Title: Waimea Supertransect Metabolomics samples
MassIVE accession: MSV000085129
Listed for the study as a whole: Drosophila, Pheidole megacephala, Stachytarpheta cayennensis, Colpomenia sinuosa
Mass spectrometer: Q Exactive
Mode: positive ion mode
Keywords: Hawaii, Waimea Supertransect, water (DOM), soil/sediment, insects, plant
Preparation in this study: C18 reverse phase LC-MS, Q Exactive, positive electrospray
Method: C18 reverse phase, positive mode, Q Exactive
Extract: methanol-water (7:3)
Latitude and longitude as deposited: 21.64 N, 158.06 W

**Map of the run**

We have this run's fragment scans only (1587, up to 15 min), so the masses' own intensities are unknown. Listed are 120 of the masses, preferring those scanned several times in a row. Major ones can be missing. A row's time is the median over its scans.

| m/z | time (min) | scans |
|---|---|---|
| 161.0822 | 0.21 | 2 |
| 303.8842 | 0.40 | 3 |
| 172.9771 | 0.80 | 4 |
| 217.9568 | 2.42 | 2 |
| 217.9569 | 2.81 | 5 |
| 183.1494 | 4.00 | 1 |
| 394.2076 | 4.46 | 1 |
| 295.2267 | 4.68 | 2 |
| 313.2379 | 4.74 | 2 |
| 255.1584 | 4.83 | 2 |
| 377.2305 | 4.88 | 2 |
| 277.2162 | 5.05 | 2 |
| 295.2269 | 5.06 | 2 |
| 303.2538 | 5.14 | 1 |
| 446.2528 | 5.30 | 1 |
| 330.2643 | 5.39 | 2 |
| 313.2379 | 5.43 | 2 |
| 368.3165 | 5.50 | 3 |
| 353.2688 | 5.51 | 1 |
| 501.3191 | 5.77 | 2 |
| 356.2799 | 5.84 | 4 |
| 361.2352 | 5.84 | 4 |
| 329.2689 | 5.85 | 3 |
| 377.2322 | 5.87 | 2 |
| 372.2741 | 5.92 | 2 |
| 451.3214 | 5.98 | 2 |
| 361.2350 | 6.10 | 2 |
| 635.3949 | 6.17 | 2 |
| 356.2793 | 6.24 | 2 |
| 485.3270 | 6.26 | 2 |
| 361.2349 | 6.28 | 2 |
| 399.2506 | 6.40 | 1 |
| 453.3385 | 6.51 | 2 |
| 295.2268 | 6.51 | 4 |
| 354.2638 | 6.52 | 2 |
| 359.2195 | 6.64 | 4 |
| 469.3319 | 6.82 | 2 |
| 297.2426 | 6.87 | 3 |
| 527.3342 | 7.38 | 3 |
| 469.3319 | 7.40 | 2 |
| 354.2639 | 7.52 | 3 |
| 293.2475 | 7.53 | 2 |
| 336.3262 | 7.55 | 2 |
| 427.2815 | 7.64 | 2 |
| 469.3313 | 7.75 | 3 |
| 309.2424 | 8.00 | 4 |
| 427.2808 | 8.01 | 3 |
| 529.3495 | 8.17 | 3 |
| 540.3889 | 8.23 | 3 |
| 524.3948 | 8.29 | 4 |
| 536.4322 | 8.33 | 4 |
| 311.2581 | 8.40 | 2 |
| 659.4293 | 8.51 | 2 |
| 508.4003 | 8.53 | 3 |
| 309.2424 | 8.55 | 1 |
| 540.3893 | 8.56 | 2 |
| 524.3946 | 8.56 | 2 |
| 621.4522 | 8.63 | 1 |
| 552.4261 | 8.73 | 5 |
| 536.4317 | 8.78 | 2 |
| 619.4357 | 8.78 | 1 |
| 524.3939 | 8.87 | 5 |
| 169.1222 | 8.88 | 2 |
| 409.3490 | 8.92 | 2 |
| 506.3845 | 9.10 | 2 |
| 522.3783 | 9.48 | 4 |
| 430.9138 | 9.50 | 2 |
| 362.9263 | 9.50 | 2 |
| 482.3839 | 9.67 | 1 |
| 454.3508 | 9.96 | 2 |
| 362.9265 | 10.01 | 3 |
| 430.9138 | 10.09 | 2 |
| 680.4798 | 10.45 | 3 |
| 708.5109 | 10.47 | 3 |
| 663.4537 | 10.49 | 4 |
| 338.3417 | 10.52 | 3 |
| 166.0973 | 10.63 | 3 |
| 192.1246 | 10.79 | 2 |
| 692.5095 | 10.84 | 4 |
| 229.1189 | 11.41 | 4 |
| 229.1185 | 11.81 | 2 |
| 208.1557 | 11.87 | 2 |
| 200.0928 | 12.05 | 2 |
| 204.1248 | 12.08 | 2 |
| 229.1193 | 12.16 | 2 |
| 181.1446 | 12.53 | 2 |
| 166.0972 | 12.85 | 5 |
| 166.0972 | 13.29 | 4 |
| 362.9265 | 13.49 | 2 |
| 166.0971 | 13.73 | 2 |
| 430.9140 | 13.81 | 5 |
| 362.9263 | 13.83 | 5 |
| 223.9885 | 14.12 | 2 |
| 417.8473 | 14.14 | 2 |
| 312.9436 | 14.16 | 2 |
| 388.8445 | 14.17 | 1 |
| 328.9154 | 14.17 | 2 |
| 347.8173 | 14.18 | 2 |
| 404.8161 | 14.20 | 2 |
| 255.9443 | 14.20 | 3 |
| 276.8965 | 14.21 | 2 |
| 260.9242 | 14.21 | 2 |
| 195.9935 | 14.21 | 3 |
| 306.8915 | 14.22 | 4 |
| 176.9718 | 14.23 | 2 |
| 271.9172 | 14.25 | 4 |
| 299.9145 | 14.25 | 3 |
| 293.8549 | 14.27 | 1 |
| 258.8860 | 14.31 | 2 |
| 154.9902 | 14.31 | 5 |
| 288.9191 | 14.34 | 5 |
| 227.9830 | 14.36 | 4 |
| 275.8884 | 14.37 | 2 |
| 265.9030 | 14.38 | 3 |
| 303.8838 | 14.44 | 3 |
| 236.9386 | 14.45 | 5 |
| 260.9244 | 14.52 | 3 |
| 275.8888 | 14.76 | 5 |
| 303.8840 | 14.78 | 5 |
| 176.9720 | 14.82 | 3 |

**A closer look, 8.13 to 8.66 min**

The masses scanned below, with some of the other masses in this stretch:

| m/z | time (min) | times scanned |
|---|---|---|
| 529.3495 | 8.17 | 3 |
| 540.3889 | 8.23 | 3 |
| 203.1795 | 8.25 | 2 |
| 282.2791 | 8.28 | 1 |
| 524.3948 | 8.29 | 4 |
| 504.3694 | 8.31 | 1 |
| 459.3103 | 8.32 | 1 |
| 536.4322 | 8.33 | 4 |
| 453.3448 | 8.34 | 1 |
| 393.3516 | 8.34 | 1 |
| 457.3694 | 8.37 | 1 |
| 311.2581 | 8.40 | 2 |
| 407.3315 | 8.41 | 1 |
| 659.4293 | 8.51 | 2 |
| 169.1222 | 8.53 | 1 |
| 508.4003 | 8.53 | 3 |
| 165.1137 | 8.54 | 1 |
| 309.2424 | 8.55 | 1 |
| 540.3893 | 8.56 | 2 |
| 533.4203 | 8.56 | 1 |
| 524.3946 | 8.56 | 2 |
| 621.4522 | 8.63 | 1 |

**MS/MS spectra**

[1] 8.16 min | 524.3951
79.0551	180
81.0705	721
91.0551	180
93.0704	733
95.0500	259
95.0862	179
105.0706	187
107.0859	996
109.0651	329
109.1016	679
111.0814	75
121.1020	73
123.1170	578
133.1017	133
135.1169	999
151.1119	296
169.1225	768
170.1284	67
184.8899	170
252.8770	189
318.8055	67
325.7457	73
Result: Fragments: 135.1169 C10H15+, 107.0859 C8H11+. Tentative composition C30H54NO6+.

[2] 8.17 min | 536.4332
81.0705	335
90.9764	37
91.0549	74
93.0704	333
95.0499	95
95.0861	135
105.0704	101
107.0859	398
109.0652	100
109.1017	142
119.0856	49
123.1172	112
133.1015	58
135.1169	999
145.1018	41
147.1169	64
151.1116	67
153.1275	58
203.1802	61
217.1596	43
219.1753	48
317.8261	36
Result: Assigned product ions: 135.1169 C10H15+, 107.0859 C8H11+. C32H58NO5+; most likely C32H54O5 as [M+NH4]+. No structure assigned.

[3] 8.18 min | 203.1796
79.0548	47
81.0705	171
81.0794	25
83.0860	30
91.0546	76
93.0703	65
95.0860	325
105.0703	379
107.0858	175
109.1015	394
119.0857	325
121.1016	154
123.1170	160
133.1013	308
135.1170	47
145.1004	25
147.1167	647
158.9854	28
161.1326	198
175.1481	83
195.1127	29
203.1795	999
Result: Fragment formulas: 147.1167 C11H15+, 109.1015 C8H13+. The ion is C15H23+.

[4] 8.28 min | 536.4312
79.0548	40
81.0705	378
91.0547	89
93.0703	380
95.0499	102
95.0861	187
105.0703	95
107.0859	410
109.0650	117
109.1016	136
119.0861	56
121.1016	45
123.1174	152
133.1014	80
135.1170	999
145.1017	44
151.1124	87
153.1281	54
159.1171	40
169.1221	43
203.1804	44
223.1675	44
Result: Assigned product ions: 135.1170 C10H15+, 123.1174 C9H15+, 107.0859 C8H11+, 95.0861 C7H11+, 93.0703 C7H9+, 81.0705 C6H9+. Tentative composition C32H58NO5+.

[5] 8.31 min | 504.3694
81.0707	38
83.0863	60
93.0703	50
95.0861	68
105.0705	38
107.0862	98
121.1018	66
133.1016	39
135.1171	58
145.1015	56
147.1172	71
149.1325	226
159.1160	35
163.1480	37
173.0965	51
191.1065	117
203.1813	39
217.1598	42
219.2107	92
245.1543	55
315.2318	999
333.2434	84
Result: Assigned ions: 333.2434 C21H33O3+, 315.2318 C21H31O2+, 219.2107 C16H27+, 191.1065 C12H15O2+, 149.1325 C11H17+, 107.0862 C8H11+. The ion is C30H50NO5+.

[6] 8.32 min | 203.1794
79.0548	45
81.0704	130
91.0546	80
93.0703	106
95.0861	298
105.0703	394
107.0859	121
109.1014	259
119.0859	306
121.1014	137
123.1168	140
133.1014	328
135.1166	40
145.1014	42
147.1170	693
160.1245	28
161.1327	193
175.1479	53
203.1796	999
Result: Fragment formulas: 147.1170 C11H15+, 105.0703 C8H9+. The ion is C15H23+.

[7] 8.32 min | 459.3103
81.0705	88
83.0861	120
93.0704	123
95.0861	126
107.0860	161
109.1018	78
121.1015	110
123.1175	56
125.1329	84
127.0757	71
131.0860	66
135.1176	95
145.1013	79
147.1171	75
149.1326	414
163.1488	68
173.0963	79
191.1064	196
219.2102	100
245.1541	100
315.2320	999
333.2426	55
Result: Fragments: 315.2320 C21H31O2+, 191.1064 C12H15O2+, 149.1326 C11H17+. Tentatively Chaxine B, CC(C)C(C)C=CC(C)C1CCC2C(=CC(=O)OC3(C)CCC(O)CC3=O)C(=O)CCC21C or a related isomer (C28H42O5, [M+H]+).
Possible structures for C28H42O5 [M+H]+ (probability):
  Chaxine B, CC(C)C(C)C=CC(C)C1CCC2C(=CC(=O)OC3(C)CCC(O)CC3=O)C(=O)CCC21C: 0.41
  CC(C)C(C)C=CC(C)C1CCC2C(=CC(=O)OC3CCC(C)(O)C(=O)C3)C(=O)CCC21C: 0.16
  something else: 0.43

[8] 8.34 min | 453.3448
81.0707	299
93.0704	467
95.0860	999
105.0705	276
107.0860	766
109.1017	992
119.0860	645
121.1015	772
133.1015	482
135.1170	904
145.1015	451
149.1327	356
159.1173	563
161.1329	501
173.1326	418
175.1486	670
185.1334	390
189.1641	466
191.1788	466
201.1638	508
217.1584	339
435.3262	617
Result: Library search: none. No formula scored well. Fragments with one fitting formula: 135.1170 C10H15+, 121.1015 C9H13+, 109.1017 C8H13+, 107.0860 C8H11+, 95.0860 C7H11+.

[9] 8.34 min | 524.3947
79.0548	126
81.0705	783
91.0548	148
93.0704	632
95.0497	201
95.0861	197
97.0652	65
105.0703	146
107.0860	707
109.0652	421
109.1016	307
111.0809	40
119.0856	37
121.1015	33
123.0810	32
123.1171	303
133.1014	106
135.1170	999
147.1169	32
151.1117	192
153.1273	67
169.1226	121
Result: Assigned product ions: 135.1170 C10H15+, 107.0860 C8H11+, 81.0705 C6H9+. Tentative composition C30H54NO6+.

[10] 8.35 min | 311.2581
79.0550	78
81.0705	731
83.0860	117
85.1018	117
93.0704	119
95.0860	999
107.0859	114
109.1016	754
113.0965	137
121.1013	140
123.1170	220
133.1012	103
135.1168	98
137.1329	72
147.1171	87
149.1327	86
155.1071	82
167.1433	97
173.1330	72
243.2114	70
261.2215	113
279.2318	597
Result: Peaks explained: 279.2318 C18H31O2+, 123.1170 C9H15+, 121.1013 C9H13+, 109.1016 C8H13+, 95.0860 C7H11+, 81.0705 C6H9+. The ion is C19H35O3+.

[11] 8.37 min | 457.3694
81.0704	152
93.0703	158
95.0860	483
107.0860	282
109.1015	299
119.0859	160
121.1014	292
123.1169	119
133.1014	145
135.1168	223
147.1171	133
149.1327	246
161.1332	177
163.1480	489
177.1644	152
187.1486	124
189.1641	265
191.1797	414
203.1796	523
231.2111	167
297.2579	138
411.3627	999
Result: Fragment formulas: 411.3627 C29H47O+, 203.1796 C15H23+, 163.1480 C12H19+. C30H49O3+; most likely C30H48O3 as [M+H]+. No structure assigned.

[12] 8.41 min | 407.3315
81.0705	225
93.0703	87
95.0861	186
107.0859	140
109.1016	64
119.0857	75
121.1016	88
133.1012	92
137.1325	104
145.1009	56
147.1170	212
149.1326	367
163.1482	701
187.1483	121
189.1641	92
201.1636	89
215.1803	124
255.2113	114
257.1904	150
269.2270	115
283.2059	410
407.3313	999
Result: Assigned ions: 283.2059 C20H27O+, 163.1482 C12H19+, 149.1326 C11H17+, 81.0705 C6H9+. The ion is C29H43O+.

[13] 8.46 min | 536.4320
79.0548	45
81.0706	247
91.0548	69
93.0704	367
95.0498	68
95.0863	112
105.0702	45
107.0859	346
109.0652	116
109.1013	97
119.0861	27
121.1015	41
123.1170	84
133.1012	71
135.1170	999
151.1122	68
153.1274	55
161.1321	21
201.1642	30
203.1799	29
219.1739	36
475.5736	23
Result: Fragments: 135.1170 C10H15+, 107.0859 C8H11+, 93.0704 C7H9+. Tentative composition C32H58NO5+.

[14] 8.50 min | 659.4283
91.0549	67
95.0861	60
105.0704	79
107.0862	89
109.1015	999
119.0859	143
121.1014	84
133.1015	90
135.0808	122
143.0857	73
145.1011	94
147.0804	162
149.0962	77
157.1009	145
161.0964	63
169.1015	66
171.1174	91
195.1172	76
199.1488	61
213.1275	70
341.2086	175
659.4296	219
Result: Fragment formulas: 157.1009 C12H13+, 147.0804 C10H11O+, 119.0859 C9H11+, 109.1015 C8H13+. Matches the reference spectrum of Fucoxanthin. Formula C42H58O6, ion [M+H]+, structure CC(=O)OC1CC(C)(C)C(=C=CC(C)=CC=CC(C)=CC=CC=C(C)C=CC=C(C)C(=O)CC23OC2(C)CC(O)CC3(C)C)C(C)(O)C1.

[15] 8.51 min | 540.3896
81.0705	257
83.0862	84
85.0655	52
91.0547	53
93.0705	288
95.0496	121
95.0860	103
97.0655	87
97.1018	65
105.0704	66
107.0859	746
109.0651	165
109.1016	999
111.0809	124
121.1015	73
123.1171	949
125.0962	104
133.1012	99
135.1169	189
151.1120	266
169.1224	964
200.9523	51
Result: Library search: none. Tentative formulas, best first: C30H54NO7+, score 0.86. Assuming C30H54NO7+: assigned product ions: 169.1224 C10H17O2+, 151.1120 C10H15O+, 123.1171 C9H15+, 109.1016 C8H13+, 107.0859 C8H11+, 93.0705 C7H9+.

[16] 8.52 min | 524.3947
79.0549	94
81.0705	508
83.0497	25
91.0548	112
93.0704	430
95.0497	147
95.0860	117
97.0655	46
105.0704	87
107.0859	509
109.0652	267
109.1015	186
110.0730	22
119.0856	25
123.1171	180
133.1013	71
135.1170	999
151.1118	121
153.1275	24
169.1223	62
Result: Tentative composition C30H54NO6+.

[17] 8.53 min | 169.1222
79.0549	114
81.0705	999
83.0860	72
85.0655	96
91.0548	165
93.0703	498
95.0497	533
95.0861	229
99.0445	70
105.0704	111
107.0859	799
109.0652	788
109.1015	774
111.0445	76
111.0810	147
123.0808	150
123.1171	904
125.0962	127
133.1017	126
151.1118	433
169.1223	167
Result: Fragments: 123.1171 C9H15+, 109.1015 C8H13+, 109.0652 C7H9O+, 107.0859 C8H11+, 95.0497 C6H7O+, 81.0705 C6H9+. The ion is C10H17O2+.

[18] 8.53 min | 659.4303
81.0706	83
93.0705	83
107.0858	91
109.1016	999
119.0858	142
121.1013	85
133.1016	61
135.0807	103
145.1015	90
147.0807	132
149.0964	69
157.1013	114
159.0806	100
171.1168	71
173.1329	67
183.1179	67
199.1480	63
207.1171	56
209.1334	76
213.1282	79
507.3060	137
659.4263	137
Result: Assigned product ions: 147.0807 C10H11O+, 119.0858 C9H11+, 109.1016 C8H13+. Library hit: Fucoxanthin; C42H58O6; [M+H]+; CC(=O)OC1CC(C)(C)C(=C=CC(C)=CC=CC(C)=CC=CC=C(C)C=CC=C(C)C(=O)CC23OC2(C)CC(O)CC3(C)C)C(C)(O)C1.

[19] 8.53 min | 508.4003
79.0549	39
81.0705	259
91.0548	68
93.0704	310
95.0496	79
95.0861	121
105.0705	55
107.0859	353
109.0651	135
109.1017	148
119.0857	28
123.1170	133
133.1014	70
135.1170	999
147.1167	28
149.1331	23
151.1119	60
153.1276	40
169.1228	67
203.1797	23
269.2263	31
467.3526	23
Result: Assigned ions: 135.1170 C10H15+, 107.0859 C8H11+, 93.0704 C7H9+. Tentative composition C30H54NO5+.

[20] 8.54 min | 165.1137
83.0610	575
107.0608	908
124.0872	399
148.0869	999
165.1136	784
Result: Assigned product ions: 148.0869 C8H10N3+, 107.0608 C6H7N2+. The ion is C8H13N4+.

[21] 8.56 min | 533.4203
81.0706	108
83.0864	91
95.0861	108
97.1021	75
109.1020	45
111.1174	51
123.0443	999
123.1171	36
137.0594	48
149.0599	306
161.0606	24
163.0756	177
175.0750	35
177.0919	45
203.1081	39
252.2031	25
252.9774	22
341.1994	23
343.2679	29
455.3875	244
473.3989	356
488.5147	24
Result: Assigned product ions: 473.3989 C31H53O3+, 455.3875 C31H51O2+, 149.0599 C9H9O2+, 123.0443 C7H7O2+. Tentative composition C33H57O5+.

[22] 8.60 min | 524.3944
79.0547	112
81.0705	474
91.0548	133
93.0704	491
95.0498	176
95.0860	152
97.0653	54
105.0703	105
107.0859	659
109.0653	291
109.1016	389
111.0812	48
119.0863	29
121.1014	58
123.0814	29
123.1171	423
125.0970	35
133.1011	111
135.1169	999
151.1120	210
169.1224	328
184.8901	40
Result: Tentative composition C30H54NO6+.

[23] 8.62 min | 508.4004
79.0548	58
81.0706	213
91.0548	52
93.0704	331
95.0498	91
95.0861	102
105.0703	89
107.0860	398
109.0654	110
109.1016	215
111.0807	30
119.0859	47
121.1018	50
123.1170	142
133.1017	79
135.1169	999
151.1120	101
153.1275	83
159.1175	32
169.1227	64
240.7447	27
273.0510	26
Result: Assigned product ions: 135.1169 C10H15+, 107.0860 C8H11+, 93.0704 C7H9+. Tentative composition C30H54NO5+.

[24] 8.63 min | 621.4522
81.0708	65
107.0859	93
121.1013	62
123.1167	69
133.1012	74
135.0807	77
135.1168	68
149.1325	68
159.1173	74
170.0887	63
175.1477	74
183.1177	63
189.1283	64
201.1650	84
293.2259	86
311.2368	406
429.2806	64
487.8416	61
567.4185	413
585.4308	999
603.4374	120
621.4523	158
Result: Assigned ions: 585.4308 C40H57O3+, 567.4185 C40H55O2+, 311.2368 C22H31O+, 293.2259 C22H29+, 201.1650 C15H21+, 107.0859 C8H11+. Tentative composition C40H61O5+.

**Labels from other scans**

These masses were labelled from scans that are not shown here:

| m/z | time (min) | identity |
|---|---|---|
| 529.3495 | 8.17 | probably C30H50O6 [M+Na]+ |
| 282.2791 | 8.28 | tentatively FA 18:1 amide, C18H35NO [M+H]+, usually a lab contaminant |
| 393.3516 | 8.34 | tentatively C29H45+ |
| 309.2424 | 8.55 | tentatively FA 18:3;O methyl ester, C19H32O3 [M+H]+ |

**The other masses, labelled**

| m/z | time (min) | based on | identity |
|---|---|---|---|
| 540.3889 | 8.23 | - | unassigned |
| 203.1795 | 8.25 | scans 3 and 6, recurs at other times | C15H23+ (perhaps background, or a peak's tail) |
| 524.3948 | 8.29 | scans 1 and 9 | tentatively C30H54NO6+ |
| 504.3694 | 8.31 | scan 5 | C30H50NO5+ |
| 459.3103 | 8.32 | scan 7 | tentatively Chaxine B or an isomer, C28H42O5 [M+H]+ |
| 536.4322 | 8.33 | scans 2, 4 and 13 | probably C32H54O5 [M+NH4]+ |
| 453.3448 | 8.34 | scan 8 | unassigned |
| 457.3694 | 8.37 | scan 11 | probably C30H48O3 [M+H]+ |
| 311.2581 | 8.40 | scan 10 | C19H35O3+ |
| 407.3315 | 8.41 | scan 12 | C29H43O+ |
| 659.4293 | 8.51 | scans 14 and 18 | putatively Fucoxanthin, C42H58O6 [M+H]+ |
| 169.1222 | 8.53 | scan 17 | C10H17O2+ |
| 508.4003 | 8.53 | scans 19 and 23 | tentatively C30H54NO5+ |
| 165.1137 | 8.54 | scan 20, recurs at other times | C8H13N4+ (perhaps background, or a peak's tail) |
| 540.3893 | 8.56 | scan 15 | unassigned |
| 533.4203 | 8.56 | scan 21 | tentatively C33H57O5+ |
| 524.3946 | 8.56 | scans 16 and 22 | tentatively C30H54NO6+ |
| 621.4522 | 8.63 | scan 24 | tentatively C40H61O5+ |